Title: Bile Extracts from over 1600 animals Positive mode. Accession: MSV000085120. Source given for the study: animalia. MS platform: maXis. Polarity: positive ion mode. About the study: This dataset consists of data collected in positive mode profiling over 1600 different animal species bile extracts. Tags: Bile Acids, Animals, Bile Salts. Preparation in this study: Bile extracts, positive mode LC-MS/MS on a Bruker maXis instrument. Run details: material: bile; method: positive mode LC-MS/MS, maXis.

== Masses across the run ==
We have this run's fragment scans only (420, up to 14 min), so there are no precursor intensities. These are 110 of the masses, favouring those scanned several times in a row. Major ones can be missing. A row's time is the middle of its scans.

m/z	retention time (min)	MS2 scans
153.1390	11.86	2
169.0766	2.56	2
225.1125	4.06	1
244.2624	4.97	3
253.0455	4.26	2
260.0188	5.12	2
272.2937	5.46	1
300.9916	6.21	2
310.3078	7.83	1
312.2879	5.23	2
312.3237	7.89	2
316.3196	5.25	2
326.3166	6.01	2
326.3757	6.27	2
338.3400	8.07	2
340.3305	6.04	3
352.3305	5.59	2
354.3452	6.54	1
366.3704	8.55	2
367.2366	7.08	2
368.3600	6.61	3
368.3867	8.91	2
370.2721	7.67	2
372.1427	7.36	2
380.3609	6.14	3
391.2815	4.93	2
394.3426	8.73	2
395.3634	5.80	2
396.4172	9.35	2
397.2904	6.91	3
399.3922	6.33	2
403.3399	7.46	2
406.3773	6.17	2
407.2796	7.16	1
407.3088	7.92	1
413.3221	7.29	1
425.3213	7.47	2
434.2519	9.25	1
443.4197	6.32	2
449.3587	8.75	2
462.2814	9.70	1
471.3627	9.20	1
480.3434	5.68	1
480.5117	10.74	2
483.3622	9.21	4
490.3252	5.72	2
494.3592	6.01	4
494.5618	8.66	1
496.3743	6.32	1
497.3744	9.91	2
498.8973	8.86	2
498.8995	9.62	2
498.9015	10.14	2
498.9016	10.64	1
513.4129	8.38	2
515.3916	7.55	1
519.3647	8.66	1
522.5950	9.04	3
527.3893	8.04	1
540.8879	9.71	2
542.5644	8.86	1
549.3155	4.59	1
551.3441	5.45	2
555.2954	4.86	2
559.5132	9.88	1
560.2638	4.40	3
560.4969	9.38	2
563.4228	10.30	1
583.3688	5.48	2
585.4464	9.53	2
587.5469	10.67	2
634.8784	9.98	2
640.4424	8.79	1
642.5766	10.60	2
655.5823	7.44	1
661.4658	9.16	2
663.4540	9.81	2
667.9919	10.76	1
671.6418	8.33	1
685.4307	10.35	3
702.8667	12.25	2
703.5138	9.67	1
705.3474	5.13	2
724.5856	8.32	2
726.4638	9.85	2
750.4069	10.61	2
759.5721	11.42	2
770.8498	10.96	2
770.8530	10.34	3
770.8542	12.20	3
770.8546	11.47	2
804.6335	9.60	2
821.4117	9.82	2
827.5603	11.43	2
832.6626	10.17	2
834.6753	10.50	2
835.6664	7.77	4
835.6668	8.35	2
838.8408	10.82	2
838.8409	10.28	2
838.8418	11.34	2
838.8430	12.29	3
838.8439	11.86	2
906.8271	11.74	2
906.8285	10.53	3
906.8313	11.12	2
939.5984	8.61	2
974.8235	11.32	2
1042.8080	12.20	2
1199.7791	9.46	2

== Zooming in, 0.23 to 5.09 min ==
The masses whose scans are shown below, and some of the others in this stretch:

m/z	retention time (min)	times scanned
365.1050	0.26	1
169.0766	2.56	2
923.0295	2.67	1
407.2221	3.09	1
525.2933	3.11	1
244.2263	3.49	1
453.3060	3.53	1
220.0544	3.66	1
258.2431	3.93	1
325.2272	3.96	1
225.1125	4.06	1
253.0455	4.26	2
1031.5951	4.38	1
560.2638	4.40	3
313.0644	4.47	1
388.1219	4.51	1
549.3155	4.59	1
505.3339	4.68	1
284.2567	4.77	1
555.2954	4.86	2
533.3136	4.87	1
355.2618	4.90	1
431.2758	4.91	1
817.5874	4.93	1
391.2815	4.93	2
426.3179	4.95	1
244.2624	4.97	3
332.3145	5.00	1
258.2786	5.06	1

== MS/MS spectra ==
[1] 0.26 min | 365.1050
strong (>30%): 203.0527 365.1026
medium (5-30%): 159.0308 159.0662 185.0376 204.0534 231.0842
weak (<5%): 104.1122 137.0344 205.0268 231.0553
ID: Ion formula C12H22NaO11+; adduct and structure open.
Peak formulas, by exact mass:
  365.1026: precursor
  203.0527: C6H12NaO6+
  159.0662: C7H11O4+

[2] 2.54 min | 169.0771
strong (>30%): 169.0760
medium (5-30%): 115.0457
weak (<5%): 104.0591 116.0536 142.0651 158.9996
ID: Best ion formula, uncertain: C11H9N2+.

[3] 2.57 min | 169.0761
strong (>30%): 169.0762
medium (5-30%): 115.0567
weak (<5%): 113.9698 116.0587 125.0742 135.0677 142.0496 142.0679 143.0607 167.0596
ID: Ion formula C11H9N2+; adduct and structure open. A better scan would help confirm this.

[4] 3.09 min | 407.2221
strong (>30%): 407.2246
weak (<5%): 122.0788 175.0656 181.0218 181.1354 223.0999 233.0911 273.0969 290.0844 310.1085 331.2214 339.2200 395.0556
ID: Best ion formula, uncertain: C19H35O9+. A better scan would help confirm this.

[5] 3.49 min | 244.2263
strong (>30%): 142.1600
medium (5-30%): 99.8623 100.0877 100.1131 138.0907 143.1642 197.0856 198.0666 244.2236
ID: C14H30NO2+; most likely C14H29NO2 as [M+H]+. No structure assigned.
Candidates for C14H29NO2 [M+H]+, with the chance of each:
  tributyl(carboxymethyl)azanium, CCCC[N+](CCCC)(CCCC)CC(=O)[O-], p=0.16
  1-(dibutylamino)-3-prop-2-enoxypropan-2-ol, C=CCOCC(O)CN(CCCC)CCCC, p=0.05
  not listed, p=0.79
Peak formulas, by exact mass:
  142.1600: C9H20N+
  100.1131: C6H14N+

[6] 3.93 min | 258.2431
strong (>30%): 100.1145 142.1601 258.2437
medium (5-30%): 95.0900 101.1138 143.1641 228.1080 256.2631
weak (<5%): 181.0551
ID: C15H32NO2+; most likely C15H31NO2 as [M+H]+. No structure assigned.
Peak formulas, by exact mass:
  258.2437: precursor
  142.1601: C9H20N+

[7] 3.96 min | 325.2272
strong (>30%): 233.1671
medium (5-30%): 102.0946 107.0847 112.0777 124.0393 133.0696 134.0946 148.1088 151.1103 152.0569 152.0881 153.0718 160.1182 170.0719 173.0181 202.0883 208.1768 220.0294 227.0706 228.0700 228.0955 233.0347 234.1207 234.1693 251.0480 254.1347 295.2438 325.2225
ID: Best ion formula, uncertain: C21H29N2O+.

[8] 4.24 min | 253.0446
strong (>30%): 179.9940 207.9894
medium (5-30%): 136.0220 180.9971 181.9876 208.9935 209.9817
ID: Tentatively 2-(1,3-benzothiazol-2-ylsulfanyl)-N,N-dimethylacetamide, CN(C)C(=O)CSc1nc2ccccc2s1 (C11H12N2OS2, [M+H]+). Likely class: Benzothiazoles. A better scan would help confirm this.
Candidates for C11H12N2OS2 [M+H]+, with the chance of each:
  2-(1,3-benzothiazol-2-ylsulfanyl)-N,N-dimethylacetamide, CN(C)C(=O)CSc1nc2ccccc2s1, p=0.54
  not listed, p=0.46
Peak formulas, by exact mass:
  207.9894: C9H6NOS2+
  179.9940: C8H6NS2+
  136.0220: C7H6NS+

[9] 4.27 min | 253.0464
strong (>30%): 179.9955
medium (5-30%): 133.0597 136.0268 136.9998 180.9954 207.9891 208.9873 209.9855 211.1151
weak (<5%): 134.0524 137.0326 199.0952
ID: Ion formula C11H13N2OS2+; adduct and structure open. A better scan would help confirm this. Much of the strong signal is not assigned to this ion.

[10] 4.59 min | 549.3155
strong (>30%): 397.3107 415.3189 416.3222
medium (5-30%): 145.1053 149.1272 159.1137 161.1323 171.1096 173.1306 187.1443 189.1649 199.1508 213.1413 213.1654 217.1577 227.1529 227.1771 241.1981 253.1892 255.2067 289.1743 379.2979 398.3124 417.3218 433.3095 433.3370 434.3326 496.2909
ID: Small ions: 161.1323 C12H17+, 149.1272 C6H17N2O2+. Formula: undetermined. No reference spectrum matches.

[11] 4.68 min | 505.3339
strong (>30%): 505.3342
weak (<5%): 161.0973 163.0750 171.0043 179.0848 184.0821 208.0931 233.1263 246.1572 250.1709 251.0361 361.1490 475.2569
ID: Best ion formula, uncertain: C30H47O6+. The selected precursor is its M+2 isotope peak.

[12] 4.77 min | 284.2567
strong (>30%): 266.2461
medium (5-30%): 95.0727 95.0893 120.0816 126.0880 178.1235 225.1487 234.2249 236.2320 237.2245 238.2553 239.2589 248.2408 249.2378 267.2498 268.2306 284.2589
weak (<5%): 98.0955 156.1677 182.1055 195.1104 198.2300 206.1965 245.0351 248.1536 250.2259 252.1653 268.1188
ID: Ion formula C17H34NO2+; adduct and structure open. A better scan would help confirm this.

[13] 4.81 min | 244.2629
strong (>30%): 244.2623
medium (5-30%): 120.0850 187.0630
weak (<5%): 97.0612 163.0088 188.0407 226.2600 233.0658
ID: Best ion formula, uncertain: C15H34NO+.

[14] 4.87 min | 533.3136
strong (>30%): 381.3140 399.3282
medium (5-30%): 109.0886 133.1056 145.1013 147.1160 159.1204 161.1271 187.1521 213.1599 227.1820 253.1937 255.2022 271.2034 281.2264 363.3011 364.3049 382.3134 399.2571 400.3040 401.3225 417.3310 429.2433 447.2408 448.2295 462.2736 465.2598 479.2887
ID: [M+H]+ of C27H48O8S; probably CC(CCCC(C)(O)COS(=O)(=O)O)C1CCC2C3C(O)CC4CC(O)CCC4(C)C3CC(O)C12C or a near isomer.

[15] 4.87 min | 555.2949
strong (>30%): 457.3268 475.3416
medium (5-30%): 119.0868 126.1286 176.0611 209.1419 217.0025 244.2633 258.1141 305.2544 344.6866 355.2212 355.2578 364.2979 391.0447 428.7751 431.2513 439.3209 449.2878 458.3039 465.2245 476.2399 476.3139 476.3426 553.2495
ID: Elutes with scan 14, and the two masses fit one molecule, C27H48O8S, as [M+H]+ there and [M+Na]+ here. The ion is then C27H48NaO8S+.
Peak formulas, by exact mass:
  475.3416: C27H48NaO5+
  465.2245: C23H38NaO6S+
  457.3268: C27H46NaO4+
  355.2578: C22H36NaO2+
  217.0025: C4H9O8S+
  119.0868: C9H11+

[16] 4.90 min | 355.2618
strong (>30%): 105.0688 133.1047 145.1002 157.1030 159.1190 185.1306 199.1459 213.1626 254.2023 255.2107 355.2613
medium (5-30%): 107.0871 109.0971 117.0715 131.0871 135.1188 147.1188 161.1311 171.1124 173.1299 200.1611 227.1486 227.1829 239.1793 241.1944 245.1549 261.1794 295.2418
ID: C24H35O2+; most likely C24H38O4 as [M+H-2H2O]+. No structure assigned.

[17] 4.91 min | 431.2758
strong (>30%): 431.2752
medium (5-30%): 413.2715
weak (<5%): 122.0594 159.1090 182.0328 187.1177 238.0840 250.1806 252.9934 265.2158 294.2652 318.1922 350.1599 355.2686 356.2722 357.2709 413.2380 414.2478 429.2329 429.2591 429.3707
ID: Best ion formula, uncertain: C24H40NaO5+. A better scan would help confirm this.

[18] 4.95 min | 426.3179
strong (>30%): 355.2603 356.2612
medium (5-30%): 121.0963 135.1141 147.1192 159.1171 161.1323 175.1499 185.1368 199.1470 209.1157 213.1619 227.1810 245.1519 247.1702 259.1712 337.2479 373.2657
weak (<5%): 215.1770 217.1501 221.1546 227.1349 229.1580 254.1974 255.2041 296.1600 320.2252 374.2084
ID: Ion formula C24H44NO5+; adduct and structure open.
Peak formulas, by exact mass:
  355.2603: C24H35O2+
  229.1580: C16H21O+
  227.1810: C17H23+
  221.1546: C14H21O2+
  215.1770: C16H23+
  213.1619: C16H21+
  209.1157: C12H17O3+
  199.1470: C15H19+
  161.1323: C12H17+
  159.1171: C12H15+

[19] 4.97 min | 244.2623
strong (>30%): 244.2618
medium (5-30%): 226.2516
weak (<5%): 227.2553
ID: Ion formula C15H34NO+; adduct and structure open.
Peak formulas, by exact mass:
  244.2618: precursor
  226.2516: C15H32N+

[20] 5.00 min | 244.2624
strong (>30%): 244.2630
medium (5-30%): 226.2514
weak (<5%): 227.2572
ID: C15H34NO+; most likely C15H33NO as [M+H]+. No structure assigned.
Peak formulas, by exact mass:
  244.2630: precursor
  226.2514: C15H32N+

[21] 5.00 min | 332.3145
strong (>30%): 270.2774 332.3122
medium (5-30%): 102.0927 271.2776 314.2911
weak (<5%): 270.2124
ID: C19H42NO3+; most likely C19H41NO3 as [M+H]+. No structure assigned. A better scan would help confirm this.
Candidates for C19H41NO3 [M+H]+, with the chance of each:
  CCCCCCCCCCCCCN(CCO)CCOCCO (in silico), p=0.14
  not listed, p=0.86
Peak formulas, by exact mass:
  332.3122: precursor
  270.2774: C17H36NO+
  102.0927: C5H12NO+

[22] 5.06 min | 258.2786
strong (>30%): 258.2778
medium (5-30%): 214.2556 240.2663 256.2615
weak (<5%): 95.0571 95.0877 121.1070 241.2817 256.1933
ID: Ion formula C16H36NO+; adduct and structure open.

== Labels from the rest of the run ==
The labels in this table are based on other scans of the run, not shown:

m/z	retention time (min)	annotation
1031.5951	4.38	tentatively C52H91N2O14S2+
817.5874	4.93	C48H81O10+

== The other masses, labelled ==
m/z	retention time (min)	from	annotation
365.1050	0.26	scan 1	C12H22NaO11+
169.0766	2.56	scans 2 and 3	tentatively C11H9N2+
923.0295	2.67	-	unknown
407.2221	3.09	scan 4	tentatively C19H35O9+
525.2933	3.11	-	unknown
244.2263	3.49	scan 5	probably C14H29NO2 [M+H]+
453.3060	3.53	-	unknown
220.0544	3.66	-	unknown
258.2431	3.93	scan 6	probably C15H31NO2 [M+H]+
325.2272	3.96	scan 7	tentatively C21H29N2O+
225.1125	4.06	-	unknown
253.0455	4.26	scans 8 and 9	tentatively 2-(1,3-benzothiazol-2-ylsulfanyl)-N,N-dimethylacetamide, C11H12N2OS2 [M+H]+, usually a lab contaminant
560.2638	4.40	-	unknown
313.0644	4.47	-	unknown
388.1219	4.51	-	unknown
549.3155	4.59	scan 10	unknown
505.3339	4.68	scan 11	perhaps an isotope peak of C30H47O6+
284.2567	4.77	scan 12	probably C17H34NO2+
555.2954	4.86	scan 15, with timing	probably [M+Na]+ of the molecule that gives 533.3136 (C27H48O8S)
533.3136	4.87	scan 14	likely CC(CCCC(C)(O)COS(=O)(=O)O)C1CCC2C3C(O)CC4CC(O)CCC4(C)C3CC(O)C12C or an isomer, C27H48O8S [M+H]+
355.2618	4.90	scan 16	probably C24H38O4 [M+H-2H2O]+
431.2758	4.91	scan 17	tentatively C24H40NaO5+
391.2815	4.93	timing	probably [M+H]+ of the molecule that gives 355.2618 (C24H38O4)
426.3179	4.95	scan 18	C24H44NO5+
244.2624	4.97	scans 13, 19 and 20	probably C15H33NO [M+H]+
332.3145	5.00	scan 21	probably C19H41NO3 [M+H]+
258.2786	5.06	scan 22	probably C16H36NO+

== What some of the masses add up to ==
- At 4.87 min, 2 masses probably come from one molecule, likely CC(CCCC(C)(O)COS(=O)(=O)O)C1CCC2C3C(O)CC4CC(O)CCC4(C)C3CC(O)C12C or an isomer (C27H48O8S): 533.3136 [M+H]+ and 555.2954 [M+Na]+.
- At 4.90 min, 2 masses probably come from one molecule, C24H38O4: 355.2618 [M+H-2H2O]+ and 391.2815 [M+H]+.